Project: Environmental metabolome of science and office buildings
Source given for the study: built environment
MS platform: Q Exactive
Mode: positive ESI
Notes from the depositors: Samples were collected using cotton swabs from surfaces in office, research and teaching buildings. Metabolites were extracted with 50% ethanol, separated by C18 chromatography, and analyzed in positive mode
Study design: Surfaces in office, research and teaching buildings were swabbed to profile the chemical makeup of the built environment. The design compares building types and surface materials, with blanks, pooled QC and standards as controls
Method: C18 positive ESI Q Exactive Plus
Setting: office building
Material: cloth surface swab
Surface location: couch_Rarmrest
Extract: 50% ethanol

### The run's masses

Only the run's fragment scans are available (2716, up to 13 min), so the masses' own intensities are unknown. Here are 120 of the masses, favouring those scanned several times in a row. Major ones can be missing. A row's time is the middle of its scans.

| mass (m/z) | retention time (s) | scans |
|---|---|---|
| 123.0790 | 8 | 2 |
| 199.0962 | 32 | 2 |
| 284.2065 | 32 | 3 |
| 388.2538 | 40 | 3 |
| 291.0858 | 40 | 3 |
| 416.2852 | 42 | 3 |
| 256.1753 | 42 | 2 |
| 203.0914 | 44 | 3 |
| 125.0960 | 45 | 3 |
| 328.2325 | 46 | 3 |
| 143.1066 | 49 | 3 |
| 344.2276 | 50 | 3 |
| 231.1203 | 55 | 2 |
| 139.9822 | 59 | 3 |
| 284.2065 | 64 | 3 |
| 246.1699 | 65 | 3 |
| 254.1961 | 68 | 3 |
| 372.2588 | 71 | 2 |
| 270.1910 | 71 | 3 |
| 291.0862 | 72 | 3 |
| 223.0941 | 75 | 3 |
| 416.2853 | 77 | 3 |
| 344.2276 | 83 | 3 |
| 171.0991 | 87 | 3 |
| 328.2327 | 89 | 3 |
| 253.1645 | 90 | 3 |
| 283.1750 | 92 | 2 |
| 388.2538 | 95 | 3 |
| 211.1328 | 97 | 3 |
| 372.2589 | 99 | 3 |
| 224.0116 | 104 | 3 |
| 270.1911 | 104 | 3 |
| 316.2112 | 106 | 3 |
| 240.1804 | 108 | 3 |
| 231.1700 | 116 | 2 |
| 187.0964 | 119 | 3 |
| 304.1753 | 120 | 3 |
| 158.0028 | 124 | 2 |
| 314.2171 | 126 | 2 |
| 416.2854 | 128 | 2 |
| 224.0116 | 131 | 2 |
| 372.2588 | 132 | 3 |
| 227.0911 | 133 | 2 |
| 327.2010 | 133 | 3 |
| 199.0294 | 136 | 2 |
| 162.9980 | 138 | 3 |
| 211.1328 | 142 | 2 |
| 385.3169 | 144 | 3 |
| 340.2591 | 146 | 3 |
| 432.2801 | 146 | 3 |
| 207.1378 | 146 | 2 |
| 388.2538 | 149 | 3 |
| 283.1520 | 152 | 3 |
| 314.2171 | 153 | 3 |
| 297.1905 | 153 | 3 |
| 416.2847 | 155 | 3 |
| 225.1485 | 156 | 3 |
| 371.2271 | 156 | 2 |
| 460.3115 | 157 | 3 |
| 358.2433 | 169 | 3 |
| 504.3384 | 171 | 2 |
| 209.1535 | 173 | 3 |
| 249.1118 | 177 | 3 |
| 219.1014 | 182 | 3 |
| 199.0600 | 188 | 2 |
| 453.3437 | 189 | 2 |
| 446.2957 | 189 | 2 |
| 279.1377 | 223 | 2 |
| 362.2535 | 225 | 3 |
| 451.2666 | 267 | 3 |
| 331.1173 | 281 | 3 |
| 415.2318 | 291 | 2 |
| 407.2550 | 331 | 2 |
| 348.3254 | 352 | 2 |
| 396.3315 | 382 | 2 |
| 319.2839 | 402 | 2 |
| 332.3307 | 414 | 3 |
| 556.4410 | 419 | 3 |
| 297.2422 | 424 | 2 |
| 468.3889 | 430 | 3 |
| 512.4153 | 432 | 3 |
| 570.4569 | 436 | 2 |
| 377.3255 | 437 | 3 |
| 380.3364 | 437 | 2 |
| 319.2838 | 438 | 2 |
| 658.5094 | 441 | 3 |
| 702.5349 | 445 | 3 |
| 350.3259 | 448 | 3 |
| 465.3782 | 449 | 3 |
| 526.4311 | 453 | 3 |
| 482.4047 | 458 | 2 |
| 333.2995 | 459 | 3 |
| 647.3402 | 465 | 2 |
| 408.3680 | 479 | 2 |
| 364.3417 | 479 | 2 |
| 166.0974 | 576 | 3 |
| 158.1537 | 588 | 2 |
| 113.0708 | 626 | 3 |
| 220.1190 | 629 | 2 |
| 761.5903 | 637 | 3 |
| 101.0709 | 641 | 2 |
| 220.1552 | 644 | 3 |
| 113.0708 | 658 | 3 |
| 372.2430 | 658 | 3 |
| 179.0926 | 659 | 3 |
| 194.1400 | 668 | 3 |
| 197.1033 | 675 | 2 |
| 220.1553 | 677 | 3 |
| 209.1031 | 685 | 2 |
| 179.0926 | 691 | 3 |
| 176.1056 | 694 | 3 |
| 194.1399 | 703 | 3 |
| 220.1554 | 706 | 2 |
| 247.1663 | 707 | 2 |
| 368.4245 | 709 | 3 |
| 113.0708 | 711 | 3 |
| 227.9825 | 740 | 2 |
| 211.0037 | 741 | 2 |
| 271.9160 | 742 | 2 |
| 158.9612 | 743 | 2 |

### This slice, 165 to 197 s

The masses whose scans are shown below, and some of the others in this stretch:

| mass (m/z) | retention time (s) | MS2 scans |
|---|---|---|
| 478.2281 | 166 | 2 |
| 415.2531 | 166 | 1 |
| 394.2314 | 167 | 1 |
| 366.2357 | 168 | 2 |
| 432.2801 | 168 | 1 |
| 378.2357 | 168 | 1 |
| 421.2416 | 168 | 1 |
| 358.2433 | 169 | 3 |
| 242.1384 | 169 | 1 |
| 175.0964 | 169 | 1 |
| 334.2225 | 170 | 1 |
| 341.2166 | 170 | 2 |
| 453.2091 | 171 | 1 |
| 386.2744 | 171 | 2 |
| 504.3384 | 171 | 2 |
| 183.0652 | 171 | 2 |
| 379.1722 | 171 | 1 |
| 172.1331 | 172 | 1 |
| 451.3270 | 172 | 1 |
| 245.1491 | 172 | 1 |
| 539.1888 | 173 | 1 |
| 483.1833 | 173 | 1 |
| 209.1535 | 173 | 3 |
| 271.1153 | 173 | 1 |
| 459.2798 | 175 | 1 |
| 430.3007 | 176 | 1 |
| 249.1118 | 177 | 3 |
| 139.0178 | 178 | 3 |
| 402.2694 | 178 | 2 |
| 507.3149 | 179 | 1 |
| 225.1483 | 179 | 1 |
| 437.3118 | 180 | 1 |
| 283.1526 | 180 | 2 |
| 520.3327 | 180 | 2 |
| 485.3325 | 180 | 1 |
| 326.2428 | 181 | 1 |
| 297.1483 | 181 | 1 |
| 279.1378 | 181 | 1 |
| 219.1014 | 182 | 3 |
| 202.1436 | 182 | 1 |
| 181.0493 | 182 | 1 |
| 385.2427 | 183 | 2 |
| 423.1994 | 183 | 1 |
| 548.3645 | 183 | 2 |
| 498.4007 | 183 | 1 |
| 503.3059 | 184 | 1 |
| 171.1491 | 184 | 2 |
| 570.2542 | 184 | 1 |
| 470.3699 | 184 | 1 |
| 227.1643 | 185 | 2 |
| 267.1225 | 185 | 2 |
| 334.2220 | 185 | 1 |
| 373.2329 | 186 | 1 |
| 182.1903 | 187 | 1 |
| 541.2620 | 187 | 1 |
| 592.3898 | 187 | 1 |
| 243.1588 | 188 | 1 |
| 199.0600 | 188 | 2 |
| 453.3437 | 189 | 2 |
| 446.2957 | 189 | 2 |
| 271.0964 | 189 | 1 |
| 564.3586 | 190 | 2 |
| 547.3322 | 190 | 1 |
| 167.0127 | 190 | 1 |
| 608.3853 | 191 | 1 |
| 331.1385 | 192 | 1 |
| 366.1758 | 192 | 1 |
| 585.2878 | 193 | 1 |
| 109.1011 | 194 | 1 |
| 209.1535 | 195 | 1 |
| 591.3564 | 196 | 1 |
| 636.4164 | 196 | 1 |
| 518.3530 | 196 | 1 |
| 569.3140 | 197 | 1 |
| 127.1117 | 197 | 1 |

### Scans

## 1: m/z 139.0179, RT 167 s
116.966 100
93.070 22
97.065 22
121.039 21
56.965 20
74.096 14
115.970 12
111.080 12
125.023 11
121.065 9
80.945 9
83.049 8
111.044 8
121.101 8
Formula: undetermined. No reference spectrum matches.

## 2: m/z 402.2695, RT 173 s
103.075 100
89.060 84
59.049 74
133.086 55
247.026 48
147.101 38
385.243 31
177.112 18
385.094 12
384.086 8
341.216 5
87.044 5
[M+NH4]+ of C17H36O9, probably COCCOCCOCCOCCOCCOCCOCCOCCO.
Fragment ions: 59.049: C3H7O+; 87.044: C4H7O2+; 89.060: C4H9O2+; 103.075: C5H11O2+; 133.086: C6H13O3+; 147.101: C7H15O3+; 177.112: C8H17O4+; 341.216: C15H33O8+ (loss of C2H7NO); 385.243: C17H37O9+ (loss of NH3)
Chance of each structure for C17H36O9 [M+NH4]+: COCCOCCOCCOCCOCCOCCOCCOCCO: 0.74; other: 0.26

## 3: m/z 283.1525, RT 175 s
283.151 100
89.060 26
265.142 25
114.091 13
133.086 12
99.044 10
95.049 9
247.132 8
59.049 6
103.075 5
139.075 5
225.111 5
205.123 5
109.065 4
Losses from the precursor: H2O to 265.142, 2 H2O to 247.132. Fragments with one fitting formula: 133.086 C6H13O3+, 114.091 C6H12NO+, 109.065 C7H9O+, 103.075 C5H11O2+, 99.044 C5H7O2+, 95.049 C6H7O+, 89.060 C4H9O2+, 59.049 C3H7O+. Often a marker: 133.086 (polyethylene glycol unit), 89.060 (polyethylene glycol unit); isomers are possible. Formula: undetermined. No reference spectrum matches.

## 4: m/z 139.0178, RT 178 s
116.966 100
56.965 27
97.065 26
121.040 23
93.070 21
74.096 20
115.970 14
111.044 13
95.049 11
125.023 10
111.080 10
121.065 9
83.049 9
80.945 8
Formula: undetermined. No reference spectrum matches.

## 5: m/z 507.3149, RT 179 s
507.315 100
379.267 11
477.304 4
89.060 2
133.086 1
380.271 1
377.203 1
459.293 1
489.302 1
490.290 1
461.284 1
Ion C24H44N4NaO6+, likely [M+Na]+ of C24H44N4O6; structure open.
Fragment ions: 377.203: C18H30N2NaO5+; 379.267: C18H36N4NaO3+; 459.293: C23H40N4NaO4+ (loss of CH4O2); 477.304: C23H42N4NaO5+ (loss of CH2O); 490.290: C24H41N3NaO6+ (loss of NH3); 507.315: C24H44N4NaO6+ precursor

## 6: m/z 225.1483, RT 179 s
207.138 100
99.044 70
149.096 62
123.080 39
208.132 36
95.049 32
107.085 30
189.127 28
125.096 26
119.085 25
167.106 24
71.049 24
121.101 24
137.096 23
Composition C13H21O3+; not identified further.
Fragment ions: 71.049: C4H7O+; 95.049: C6H7O+; 99.044: C5H7O2+; 107.085: C8H11+; 119.085: C9H11+; 121.101: C9H13+; 123.080: C8H11O+; 125.096: C8H13O+; 137.096: C9H13O+ (loss of C4H8O2); 149.096: C10H13O+ (loss of C3H8O2); 167.106: C10H15O2+ (loss of C3H6O); 189.127: C13H17O+ (loss of 2 H2O); 207.138: C13H19O2+ (loss of H2O)

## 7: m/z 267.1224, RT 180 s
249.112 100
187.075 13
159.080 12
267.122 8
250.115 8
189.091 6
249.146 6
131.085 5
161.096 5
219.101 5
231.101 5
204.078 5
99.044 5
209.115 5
Ion C14H19O5+, likely [M+H]+ of C14H18O5; structure open.
Fragment ions: 99.044: C5H7O2+; 131.085: C10H11+; 159.080: C11H11O+; 161.096: C11H13O+; 187.075: C12H11O2+; 189.091: C12H13O2+ (loss of C2H6O3); 219.101: C13H15O3+ (loss of CH4O2); 231.101: C14H15O3+ (loss of 2 H2O); 249.112: C14H17O4+ (loss of H2O); 267.122: C14H19O5+ precursor

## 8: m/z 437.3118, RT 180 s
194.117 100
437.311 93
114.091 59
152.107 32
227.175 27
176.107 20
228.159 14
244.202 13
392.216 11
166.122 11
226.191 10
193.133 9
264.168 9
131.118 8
Ion C23H41N4O4+, likely [M+H]+ of C23H40N4O4; structure open.
Fragment ions: 114.091: C6H12NO+; 131.118: C6H15N2O+; 152.107: C9H14NO+; 166.122: C10H16NO+; 176.107: C11H14NO+; 193.133: C11H17N2O+; 194.117: C11H16NO2+; 226.191: C12H24N3O+; 227.175: C12H23N2O2+; 228.159: C12H22NO3+; 244.202: C12H26N3O2+; 437.311: C23H41N4O4+ precursor

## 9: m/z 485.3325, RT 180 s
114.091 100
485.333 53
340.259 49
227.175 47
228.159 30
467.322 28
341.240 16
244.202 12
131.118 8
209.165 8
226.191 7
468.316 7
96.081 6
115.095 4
Comes out with scan 5, and together they fit one molecule, C24H44N4O6, as [M+Na]+ there and [M+H]+ here. So this ion is probably C24H45N4O6+.
Fragment ions: 96.081: C6H10N+; 114.091: C6H12NO+; 131.118: C6H15N2O+; 209.165: C12H21N2O+; 226.191: C12H24N3O+; 227.175: C12H23N2O2+; 228.159: C12H22NO3+; 244.202: C12H26N3O2+; 340.259: C18H34N3O3+; 341.240: C13H33N4O6+; 467.322: C24H43N4O5+ (loss of H2O); 485.333: C24H45N4O6+ precursor

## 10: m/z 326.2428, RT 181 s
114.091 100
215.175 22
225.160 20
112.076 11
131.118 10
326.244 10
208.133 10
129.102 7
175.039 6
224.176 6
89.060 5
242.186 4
Best ion formula, uncertain: C17H32N3O3+.
Fragment ions: 112.076: C6H10NO+; 114.091: C6H12NO+; 129.102: C6H13N2O+; 131.118: C6H15N2O+; 175.039: C10H7O3+; 208.133: C12H18NO2+; 215.175: C11H23N2O2+; 224.176: C12H22N3O+; 225.160: C12H21N2O2+; 242.186: C12H24N3O2+ (loss of C5H8O); 326.244: C17H32N3O3+ precursor

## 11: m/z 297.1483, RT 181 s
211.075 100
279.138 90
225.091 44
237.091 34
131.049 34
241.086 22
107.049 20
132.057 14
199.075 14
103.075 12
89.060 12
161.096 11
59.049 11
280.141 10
Composition C19H21O3+; not identified further.
Fragment ions: 59.049: C3H7O+; 103.075: C5H11O2+; 107.049: C7H7O+; 131.049: C9H7O+; 132.057: C9H8O+•; 161.096: C11H13O+; 199.075: C13H11O2+ (loss of C6H10O); 211.075: C14H11O2+ (loss of C5H10O); 225.091: C15H13O2+ (loss of C4H8O); 237.091: C16H13O2+ (loss of C3H8O); 241.086: C15H13O3+ (loss of C4H8); 279.138: C19H19O2+ (loss of H2O)

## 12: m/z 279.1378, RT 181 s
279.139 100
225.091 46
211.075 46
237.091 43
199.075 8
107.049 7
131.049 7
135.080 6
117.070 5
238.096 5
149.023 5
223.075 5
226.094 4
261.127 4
Ion C19H19O2+, likely [M+H]+ of C19H18O2; structure open.
Fragment ions: 107.049: C7H7O+; 117.070: C9H9+; 131.049: C9H7O+; 135.080: C9H11O+; 199.075: C13H11O2+ (loss of C6H8); 211.075: C14H11O2+ (loss of C5H8); 223.075: C15H11O2+ (loss of C4H8); 225.091: C15H13O2+ (loss of C4H6); 237.091: C16H13O2+ (loss of C3H6); 261.127: C19H17O+ (loss of H2O); 279.139: C19H19O2+ precursor

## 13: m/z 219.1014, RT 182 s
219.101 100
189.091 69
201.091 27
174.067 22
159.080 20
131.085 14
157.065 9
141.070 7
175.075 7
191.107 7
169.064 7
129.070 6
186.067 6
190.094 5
Composition C13H15O3+; not identified further.
Fragment ions: 129.070: C10H9+ (loss of C3H6O3); 131.085: C10H11+ (loss of C3H4O3); 141.070: C11H9+ (loss of C2H6O3); 157.065: C11H9O+ (loss of C2H6O2); 159.080: C11H11O+ (loss of C2H4O2); 169.064: C12H9O+; 174.067: C11H10O2+•; 175.075: C11H11O2+ (loss of C2H4O); 189.091: C12H13O2+ (loss of CH2O); 191.107: C12H15O2+ (loss of CO); 201.091: C13H13O2+ (loss of H2O); 219.101: C13H15O3+ precursor

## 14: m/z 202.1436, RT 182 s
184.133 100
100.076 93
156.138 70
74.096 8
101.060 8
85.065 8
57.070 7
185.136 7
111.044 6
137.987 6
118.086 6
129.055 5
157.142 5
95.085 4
Ion C10H20NO3+, likely [M+H]+ of C10H19NO3; structure open.
Fragment ions: 57.070: C4H9+; 74.096: C4H12N+; 85.065: C5H9O+; 95.085: C7H11+; 100.076: C5H10NO+; 101.060: C5H9O2+; 111.044: C6H7O2+; 118.086: C5H12NO2+ (loss of C5H8O); 129.055: C6H9O3+ (loss of C4H11N); 156.138: C9H18NO+ (loss of CH2O2); 184.133: C10H18NO2+ (loss of H2O)

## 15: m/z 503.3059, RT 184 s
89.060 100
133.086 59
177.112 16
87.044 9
Neutral formula C22H46O12 ([M+H]+); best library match undecaethylene glycol, SMILES OCCOCCOCCOCCOCCOCCOCCOCCOCCOCCOCCO. Class: Organic oxygen compounds / Organooxygen compounds.
Fragment ions: 87.044: C4H7O2+; 89.060: C4H9O2+; 133.086: C6H13O3+; 177.112: C8H17O4+

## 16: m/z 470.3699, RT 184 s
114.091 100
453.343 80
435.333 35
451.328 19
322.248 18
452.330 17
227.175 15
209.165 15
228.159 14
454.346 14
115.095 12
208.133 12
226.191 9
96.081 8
[M+NH4]+ of C24H44N4O4; best candidate, uncertain: O=C1CCCCCNC(=O)CCCCCNC(=O)CCCCCNC(=O)CCCCCN1.
Fragment ions: 96.081: C6H10N+; 114.091: C6H12NO+; 208.133: C12H18NO2+; 209.165: C12H21N2O+; 226.191: C12H24N3O+; 227.175: C12H23N2O2+; 228.159: C12H22NO3+; 322.248: C18H32N3O2+; 435.333: C24H43N4O3+ (loss of H2O + NH3); 453.343: C24H45N4O4+ (loss of NH3)
Chance of each structure for C24H44N4O4 [M+NH4]+: O=C1CCCCCNC(=O)CCCCCNC(=O)CCCCCNC(=O)CCCCCN1: 0.58; other: 0.42

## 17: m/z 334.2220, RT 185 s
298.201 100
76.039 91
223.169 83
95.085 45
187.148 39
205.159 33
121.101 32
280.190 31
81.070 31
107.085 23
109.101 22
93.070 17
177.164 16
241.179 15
Ion C16H32NO6+, likely [M+H]+ of C16H31NO6; structure open. Likely class: Carboxylic acids and derivatives.
Fragment ions: 76.039: C2H6NO2+; 81.070: C6H9+; 93.070: C7H9+; 95.085: C7H11+; 107.085: C8H11+; 109.101: C8H13+; 121.101: C9H13+; 177.164: C13H21+; 187.148: C14H19+; 205.159: C14H21O+; 223.169: C14H23O2+; 241.179: C14H25O3+ (loss of C2H7NO3); 280.190: C16H26NO3+ (loss of 3 H2O); 298.201: C16H28NO4+ (loss of 2 H2O)
Chance of each structure for C16H31NO6 [M+H]+: O=C(O)CNC(=O)CCCCCCCC(O)C(O)CCCCO (in silico): 0.13; other: 0.87

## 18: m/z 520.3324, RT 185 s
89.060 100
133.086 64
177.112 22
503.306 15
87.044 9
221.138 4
Comes out with scan 15, and the two masses fit one molecule, C22H46O12, as [M+H]+ there and [M+NH4]+ here. undecaethylene glycol, C22H46O12, [M+NH4]+, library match (level 2). SMILES O(CCOCCOCCOCCO)CCOCCOCCOCCOCCOCCOCCO.
Fragment ions: 87.044: C4H7O2+; 89.060: C4H9O2+; 133.086: C6H13O3+; 177.112: C8H17O4+; 221.138: C10H21O5+; 503.306: C22H47O12+ (loss of NH3)

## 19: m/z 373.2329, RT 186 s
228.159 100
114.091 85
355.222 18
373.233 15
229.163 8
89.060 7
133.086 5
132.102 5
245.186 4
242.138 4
Ion C18H33N2O6+, likely [M+H]+ of C18H32N2O6; structure open.
Fragment ions: 89.060: C4H9O2+; 114.091: C6H12NO+; 132.102: C6H14NO2+; 133.086: C6H13O3+; 228.159: C12H22NO3+; 242.138: C12H20NO4+; 245.186: C12H25N2O3+; 355.222: C18H31N2O5+ (loss of H2O); 373.233: C18H33N2O6+ precursor
Chance of each structure for C18H32N2O6 [M+H]+: O=C(O)CCCCCNC(=O)CCCCCNC(=O)CCCCC(=O)O (in silico): 0.16; O=C(O)CCCCCNC(=O)CCCCC(=O)NCCCCCC(=O)O: 0.05; other: 0.79

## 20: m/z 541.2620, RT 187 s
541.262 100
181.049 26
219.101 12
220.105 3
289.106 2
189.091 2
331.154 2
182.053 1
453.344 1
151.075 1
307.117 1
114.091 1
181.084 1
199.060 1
Elutes with scan 15, and the two masses fit one molecule, C22H46O12, as [M+H]+ there and [M+K]+ here. [M+K]+ of C22H46O12, probably undecaethylene glycol, OCCOCCOCCOCCOCCOCCOCCOCCOCCOCCOCCO. Likely class: Organooxygen compounds. This ion alone may not settle the call.
Fragment ions: 151.075: C9H11O2+; 181.049: C9H9O4+; 189.091: C12H13O2+; 199.060: C9H11O5+; 219.101: C13H15O3+; 541.262: C22H46KO12+ precursor

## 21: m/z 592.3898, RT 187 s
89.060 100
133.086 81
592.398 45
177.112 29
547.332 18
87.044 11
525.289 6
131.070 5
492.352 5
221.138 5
Ion C26H58NO13+, likely [M+NH4]+ of C26H54O13; structure open. Likely class: Organooxygen compounds.
Fragment ions: 87.044: C4H7O2+; 89.060: C4H9O2+; 131.070: C6H11O3+; 133.086: C6H13O3+; 177.112: C8H17O4+; 221.138: C10H21O5+; 492.352: C25H50NO8+; 547.332: C24H51O13+ (loss of C2H7N)
Chance of each structure for C26H54O13 [M+NH4]+: CCOCCOCCOCCOCCOCCOCCOCCOCCOCCOCCOCCOCCO: 0.43; OCCOCCOCCOCCOCCOCCCCOCCOCCOCCOCCOCCOCCO: 0.05; other: 0.52

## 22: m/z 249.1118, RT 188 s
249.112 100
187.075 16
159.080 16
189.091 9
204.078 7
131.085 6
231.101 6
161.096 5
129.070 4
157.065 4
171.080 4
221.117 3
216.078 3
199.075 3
Composition C14H17O4+; not identified further.
Fragment ions: 129.070: C10H9+; 131.085: C10H11+; 157.065: C11H9O+ (loss of C3H8O3); 159.080: C11H11O+ (loss of C3H6O3); 161.096: C11H13O+ (loss of C3H4O3); 171.080: C12H11O+ (loss of C2H6O3); 187.075: C12H11O2+ (loss of C2H6O2); 189.091: C12H13O2+ (loss of C2H4O2); 199.075: C13H11O2+; 204.078: C12H12O3+•; 216.078: C13H12O3+•; 221.117: C13H17O3+ (loss of CO); 231.101: C14H15O3+ (loss of H2O); 249.112: C14H17O4+ precursor

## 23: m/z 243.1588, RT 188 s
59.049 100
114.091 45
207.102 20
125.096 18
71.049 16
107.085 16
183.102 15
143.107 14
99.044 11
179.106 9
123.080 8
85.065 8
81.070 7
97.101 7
Composition C13H23O4+; not identified further.
Fragment ions: 59.049: C3H7O+; 71.049: C4H7O+; 81.070: C6H9+; 85.065: C5H9O+; 97.101: C7H13+; 99.044: C5H7O2+; 107.085: C8H11+; 123.080: C8H11O+; 125.096: C8H13O+; 143.107: C8H15O2+; 179.106: C11H15O2+; 183.102: C10H15O3+ (loss of C3H8O)

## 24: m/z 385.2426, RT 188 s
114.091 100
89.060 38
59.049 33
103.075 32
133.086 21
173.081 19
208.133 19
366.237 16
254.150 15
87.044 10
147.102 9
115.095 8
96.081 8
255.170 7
This mass peaks at the same time as that of scan 2, and together they fit one molecule, C17H36O9, as [M+NH4]+ there and [M+H]+ here. The ion is then C17H37O9+.

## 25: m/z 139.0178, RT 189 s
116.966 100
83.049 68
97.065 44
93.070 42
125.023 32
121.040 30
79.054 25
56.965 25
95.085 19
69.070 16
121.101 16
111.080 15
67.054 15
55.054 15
Fragments with one fitting formula: 55.054 C4H7+. Formula: undetermined. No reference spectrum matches.

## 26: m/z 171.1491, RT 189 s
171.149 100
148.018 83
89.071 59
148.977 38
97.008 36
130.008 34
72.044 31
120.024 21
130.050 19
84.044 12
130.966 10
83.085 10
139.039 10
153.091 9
Best ion formula, uncertain: C9H19N2O+. A better scan would help confirm this. Some main peaks are unassigned, so the spectrum may be mixed.

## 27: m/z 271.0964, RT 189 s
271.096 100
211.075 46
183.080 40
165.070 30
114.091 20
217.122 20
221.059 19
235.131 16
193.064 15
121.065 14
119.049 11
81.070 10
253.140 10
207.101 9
Ion C16H15O4+, likely [M+H]+ of C16H14O4; structure open.
Fragment ions: 81.070: C6H9+; 119.049: C8H7O+; 121.065: C8H9O+; 165.070: C13H9+; 183.080: C13H11O+ (loss of C3H4O3); 193.064: C14H9O+ (loss of C2H6O3); 211.075: C14H11O2+ (loss of C2H4O2); 221.059: C15H9O2+; 271.096: C16H15O4+ precursor
Chance of each structure for C16H14O4 [M+H]+: COc1cc(C=Cc2ccc(O)c(C=O)c2)ccc1O: 0.12; COc1cc(C=Cc2ccc(O)cc2)cc(C=O)c1O (in silico): 0.05; other: 0.83

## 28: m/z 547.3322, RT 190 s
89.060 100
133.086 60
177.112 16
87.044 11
[M+H]+ of C24H50O13, probably dodecaethylene glycol, OCCOCCOCCOCCOCCOCCOCCOCCOCCOCCOCCOCCO. Likely class: Organooxygen compounds.
Fragment ions: 87.044: C4H7O2+; 89.060: C4H9O2+; 133.086: C6H13O3+; 177.112: C8H17O4+
Chance of each structure for C24H50O13 [M+H]+: dodecaethylene glycol, OCCOCCOCCOCCOCCOCCOCCOCCOCCOCCOCCOCCO: 0.84; other: 0.16

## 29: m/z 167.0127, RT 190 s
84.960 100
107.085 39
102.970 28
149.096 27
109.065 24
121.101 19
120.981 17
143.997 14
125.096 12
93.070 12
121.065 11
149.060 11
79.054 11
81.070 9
Likely inorganic or metal-containing ion. A better scan would help confirm this.

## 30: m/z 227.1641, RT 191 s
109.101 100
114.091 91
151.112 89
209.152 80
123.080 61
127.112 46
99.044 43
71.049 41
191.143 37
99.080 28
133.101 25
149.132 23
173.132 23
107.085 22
Ion C13H23O3+, likely [M+H]+ of C13H22O3; structure open.
Fragment ions: 71.049: C4H7O+; 99.044: C5H7O2+; 99.080: C6H11O+; 107.085: C8H11+; 109.101: C8H13+; 123.080: C8H11O+; 127.112: C8H15O+; 133.101: C10H13+; 149.132: C11H17+ (loss of C2H6O3); 151.112: C10H15O+ (loss of C3H8O2); 173.132: C13H17+ (loss of 3 H2O); 191.143: C13H19O+ (loss of 2 H2O)
Chance of each structure for C13H22O3 [M+H]+: 6,6-dimethyl-2,5,10-undecanetrione, CC(=O)CCCC(C)(C)C(=O)CCC(C)=O: 0.16; other: 0.84

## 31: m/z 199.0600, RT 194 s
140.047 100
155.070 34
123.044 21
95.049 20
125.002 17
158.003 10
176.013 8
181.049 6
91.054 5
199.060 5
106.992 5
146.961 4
Level 3: C9H10O5 | [M+H]+ | Syringic acid or isomer | COc1cc(C(=O)O)cc(OC)c1O.
Fragment ions: 95.049: C6H7O+; 123.044: C7H7O2+ (loss of C2H4O3); 140.047: C7H8O3+•; 155.070: C8H11O3+ (loss of CO2); 181.049: C9H9O4+ (loss of H2O); 199.060: C9H11O5+ precursor

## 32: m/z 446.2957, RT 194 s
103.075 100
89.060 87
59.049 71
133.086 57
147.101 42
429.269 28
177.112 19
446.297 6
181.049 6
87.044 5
[M+NH4]+ of C19H40O10, probably nonaethylene glycol monomethyl ether, COCCOCCOCCOCCOCCOCCOCCOCCOCCO.
Fragment ions: 59.049: C3H7O+; 87.044: C4H7O2+; 89.060: C4H9O2+; 103.075: C5H11O2+; 133.086: C6H13O3+; 147.101: C7H15O3+; 177.112: C8H17O4+; 181.049: C9H9O4+; 429.269: C19H41O10+ (loss of NH3); 446.297: C19H44NO10+ precursor
Chance of each structure for C19H40O10 [M+NH4]+: nonaethylene glycol monomethyl ether, COCCOCCOCCOCCOCCOCCOCCOCCOCCO: 0.74; other: 0.26

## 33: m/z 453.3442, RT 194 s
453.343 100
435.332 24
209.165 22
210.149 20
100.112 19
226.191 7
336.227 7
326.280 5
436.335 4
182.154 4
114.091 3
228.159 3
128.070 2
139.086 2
Appears at about the same time as scan 16, and the two masses fit one molecule, C24H44N4O4, as [M+NH4]+ there and [M+H]+ here. That would make the ion C24H45N4O4+.
Fragment ions: 100.112: C6H14N+; 114.091: C6H12NO+; 128.070: C6H10NO2+; 139.086: C7H11N2O+; 182.154: C11H20NO+; 209.165: C12H21N2O+; 210.149: C12H20NO2+; 226.191: C12H24N3O+; 228.159: C12H22NO3+; 326.280: C18H36N3O2+; 336.227: C18H30N3O3+; 435.332: C24H43N4O3+ (loss of H2O); 453.343: C24H45N4O4+ precursor

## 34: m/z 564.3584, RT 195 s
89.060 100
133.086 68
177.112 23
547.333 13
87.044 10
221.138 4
Elutes with scan 28, and together they fit one molecule, C24H50O13, as [M+H]+ there and [M+NH4]+ here. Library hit: dodecaethylene glycol; C24H50O13; [M+NH4]+; OCCOCCOCCOCCOCCOCCOCCOCCOCCOCCOCCOCCO. Belongs to Organic oxygen compounds / Organooxygen compounds.
Fragment ions: 87.044: C4H7O2+; 89.060: C4H9O2+; 133.086: C6H13O3+; 177.112: C8H17O4+; 221.138: C10H21O5+; 547.333: C24H51O13+ (loss of NH3)

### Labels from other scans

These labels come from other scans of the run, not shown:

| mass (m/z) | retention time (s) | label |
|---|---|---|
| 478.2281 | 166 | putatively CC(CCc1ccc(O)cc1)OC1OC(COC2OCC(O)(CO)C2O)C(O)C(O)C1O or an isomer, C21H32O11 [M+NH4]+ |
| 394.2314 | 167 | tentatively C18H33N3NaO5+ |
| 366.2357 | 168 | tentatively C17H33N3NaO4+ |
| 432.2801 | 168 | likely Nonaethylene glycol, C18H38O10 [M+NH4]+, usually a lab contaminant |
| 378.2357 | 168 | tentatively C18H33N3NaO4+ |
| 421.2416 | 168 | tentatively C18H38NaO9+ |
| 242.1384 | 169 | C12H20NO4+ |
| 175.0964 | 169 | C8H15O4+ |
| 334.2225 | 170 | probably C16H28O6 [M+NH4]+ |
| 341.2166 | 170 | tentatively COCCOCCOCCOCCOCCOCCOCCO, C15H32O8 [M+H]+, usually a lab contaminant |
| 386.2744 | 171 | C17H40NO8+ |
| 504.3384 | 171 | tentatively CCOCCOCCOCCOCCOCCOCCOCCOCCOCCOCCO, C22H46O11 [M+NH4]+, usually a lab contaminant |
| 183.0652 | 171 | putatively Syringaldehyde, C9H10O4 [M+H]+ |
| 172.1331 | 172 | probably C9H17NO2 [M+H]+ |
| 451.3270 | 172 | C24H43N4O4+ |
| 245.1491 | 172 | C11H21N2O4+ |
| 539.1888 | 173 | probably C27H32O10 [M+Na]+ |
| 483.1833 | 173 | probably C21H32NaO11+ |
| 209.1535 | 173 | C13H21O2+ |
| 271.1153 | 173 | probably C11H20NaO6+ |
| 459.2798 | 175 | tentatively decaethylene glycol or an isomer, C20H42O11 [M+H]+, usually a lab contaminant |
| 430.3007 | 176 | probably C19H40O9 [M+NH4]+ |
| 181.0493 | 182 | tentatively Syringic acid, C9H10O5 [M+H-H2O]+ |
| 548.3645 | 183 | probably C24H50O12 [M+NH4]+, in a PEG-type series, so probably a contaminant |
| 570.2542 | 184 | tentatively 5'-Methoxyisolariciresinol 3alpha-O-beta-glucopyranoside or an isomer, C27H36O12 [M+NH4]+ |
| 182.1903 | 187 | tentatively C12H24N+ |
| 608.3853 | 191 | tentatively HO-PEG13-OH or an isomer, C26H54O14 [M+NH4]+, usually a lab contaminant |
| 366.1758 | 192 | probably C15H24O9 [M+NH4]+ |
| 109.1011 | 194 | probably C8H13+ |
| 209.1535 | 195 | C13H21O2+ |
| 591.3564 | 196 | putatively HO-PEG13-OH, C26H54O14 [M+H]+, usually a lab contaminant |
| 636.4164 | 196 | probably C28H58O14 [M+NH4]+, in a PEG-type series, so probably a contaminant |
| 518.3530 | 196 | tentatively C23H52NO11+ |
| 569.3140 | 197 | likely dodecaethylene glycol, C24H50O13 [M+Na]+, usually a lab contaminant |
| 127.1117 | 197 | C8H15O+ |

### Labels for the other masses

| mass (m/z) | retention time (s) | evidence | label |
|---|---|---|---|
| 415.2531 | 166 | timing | probably [M+H]+ of the molecule that gives 432.2801 (likely Nonaethylene glycol), usually a lab contaminant |
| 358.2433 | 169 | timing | probably [M+NH4]+ of the molecule that gives 341.2166 (tentatively COCCOCCOCCOCCOCCOCCOCCO), usually a lab contaminant |
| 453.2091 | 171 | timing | probably [M+K]+ of the molecule that gives 432.2801 (likely Nonaethylene glycol), usually a lab contaminant |
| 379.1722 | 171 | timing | probably [M+K]+ of the molecule that gives 341.2166 (tentatively COCCOCCOCCOCCOCCOCCOCCO), usually a lab contaminant |
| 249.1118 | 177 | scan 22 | C14H17O4+ |
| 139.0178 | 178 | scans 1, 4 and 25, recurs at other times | unknown (perhaps background, or a peak's tail) |
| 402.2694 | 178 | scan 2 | likely COCCOCCOCCOCCOCCOCCOCCOCCO, C17H36O9 [M+NH4]+, usually a lab contaminant |
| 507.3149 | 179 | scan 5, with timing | probably [M+Na]+ of the molecule that gives 485.3325 (C24H44N4O6) |
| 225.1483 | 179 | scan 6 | C13H21O3+ |
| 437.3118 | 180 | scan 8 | probably C23H40N4O4 [M+H]+ |
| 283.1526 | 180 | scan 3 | unknown |
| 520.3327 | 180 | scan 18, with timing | probably [M+NH4]+ of the molecule that gives 503.3059 (putatively undecaethylene glycol), usually a lab contaminant |
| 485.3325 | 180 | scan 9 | probably C24H44N4O6 [M+H]+ |
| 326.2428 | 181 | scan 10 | tentatively C17H32N3O3+ |
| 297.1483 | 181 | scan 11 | C19H21O3+ |
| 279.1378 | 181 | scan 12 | probably C19H18O2 [M+H]+ |
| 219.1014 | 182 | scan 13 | C13H15O3+ |
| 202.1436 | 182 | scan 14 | probably C10H19NO3 [M+H]+ |
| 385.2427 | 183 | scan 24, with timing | probably [M+H]+ of the molecule that gives 402.2694 (likely COCCOCCOCCOCCOCCOCCOCCOCCO), usually a lab contaminant |
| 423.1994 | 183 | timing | probably [M+K]+ of the molecule that gives 402.2694 (likely COCCOCCOCCOCCOCCOCCOCCOCCO), usually a lab contaminant |
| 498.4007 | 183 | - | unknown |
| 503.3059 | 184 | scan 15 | putatively undecaethylene glycol, C22H46O12 [M+H]+, usually a lab contaminant |
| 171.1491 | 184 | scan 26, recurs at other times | tentatively C9H19N2O+ (the spectrum may be mixed) (perhaps background, or a peak's tail) |
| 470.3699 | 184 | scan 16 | tentatively O=C1CCCCCNC(=O)CCCCCNC(=O)CCCCCNC(=O)CCCCCN1, C24H44N4O4 [M+NH4]+, usually a lab contaminant |
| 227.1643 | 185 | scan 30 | probably C13H22O3 [M+H]+ |
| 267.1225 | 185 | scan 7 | probably C14H18O5 [M+H]+ |
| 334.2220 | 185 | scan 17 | probably C16H31NO6 [M+H]+ |
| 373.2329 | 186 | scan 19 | probably C18H32N2O6 [M+H]+ |
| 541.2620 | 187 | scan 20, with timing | probably [M+K]+ of the molecule that gives 503.3059 (putatively undecaethylene glycol), usually a lab contaminant |
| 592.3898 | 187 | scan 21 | probably C26H54O13 [M+NH4]+, in a PEG-type series, so probably a contaminant |
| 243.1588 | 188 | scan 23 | C13H23O4+ |
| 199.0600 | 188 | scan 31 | tentatively Syringic acid or an isomer, C9H10O5 [M+H]+ |
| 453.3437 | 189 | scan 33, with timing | probably [M+H]+ of the molecule that gives 470.3699 (tentatively O=C1CCCCCNC(=O)CCCCCNC(=O)CCCCCNC(=O)CCCCCN1), usually a lab contaminant |
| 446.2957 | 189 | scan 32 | likely nonaethylene glycol monomethyl ether, C19H40O10 [M+NH4]+, usually a lab contaminant |
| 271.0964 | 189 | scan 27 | probably C16H14O4 [M+H]+ |
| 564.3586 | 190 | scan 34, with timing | probably [M+NH4]+ of the molecule that gives 547.3322 (likely dodecaethylene glycol), usually a lab contaminant |
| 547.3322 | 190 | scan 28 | likely dodecaethylene glycol, C24H50O13 [M+H]+, usually a lab contaminant |
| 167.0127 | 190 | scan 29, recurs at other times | probably an inorganic or metal-containing ion (perhaps background, or a peak's tail) |
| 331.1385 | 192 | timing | probably [M+H-H2O]+ of the molecule that gives 366.1758 (C15H24O9) |
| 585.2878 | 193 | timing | probably [M+K]+ of the molecule that gives 547.3322 (likely dodecaethylene glycol), usually a lab contaminant |

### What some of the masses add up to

- At 168 s, 3 masses probably come from one molecule, likely Nonaethylene glycol (C18H38O10), usually a lab contaminant: 432.2801 [M+NH4]+, 415.2531 [M+H]+ and 453.2091 [M+K]+.
- At 170 s, 3 masses probably come from one molecule, tentatively COCCOCCOCCOCCOCCOCCOCCO (C15H32O8), usually a lab contaminant: 341.2166 [M+H]+, 358.2433 [M+NH4]+ and 379.1722 [M+K]+.
- At 178 s, 3 masses probably come from one molecule, likely COCCOCCOCCOCCOCCOCCOCCOCCO (C17H36O9), usually a lab contaminant: 402.2694 [M+NH4]+, 385.2427 [M+H]+ and 423.1994 [M+K]+.
- At 180 s, 2 masses probably come from one molecule, C24H44N4O6: 485.3325 [M+H]+ and 507.3149 [M+Na]+.
- At 184 s, 3 masses probably come from one molecule, putatively undecaethylene glycol (C22H46O12), usually a lab contaminant: 503.3059 [M+H]+, 520.3327 [M+NH4]+ and 541.2620 [M+K]+.
- At 184 s, 2 masses probably come from one molecule, tentatively O=C1CCCCCNC(=O)CCCCCNC(=O)CCCCCNC(=O)CCCCCN1 (C24H44N4O4), usually a lab contaminant: 470.3699 [M+NH4]+ and 453.3437 [M+H]+.
- At 190 s, 3 masses probably come from one molecule, likely dodecaethylene glycol (C24H50O13), usually a lab contaminant: 547.3322 [M+H]+, 564.3586 [M+NH4]+ and 585.2878 [M+K]+.
- At 192 s, 2 masses probably come from one molecule, C15H24O9: 366.1758 [M+NH4]+ and 331.1385 [M+H-H2O]+.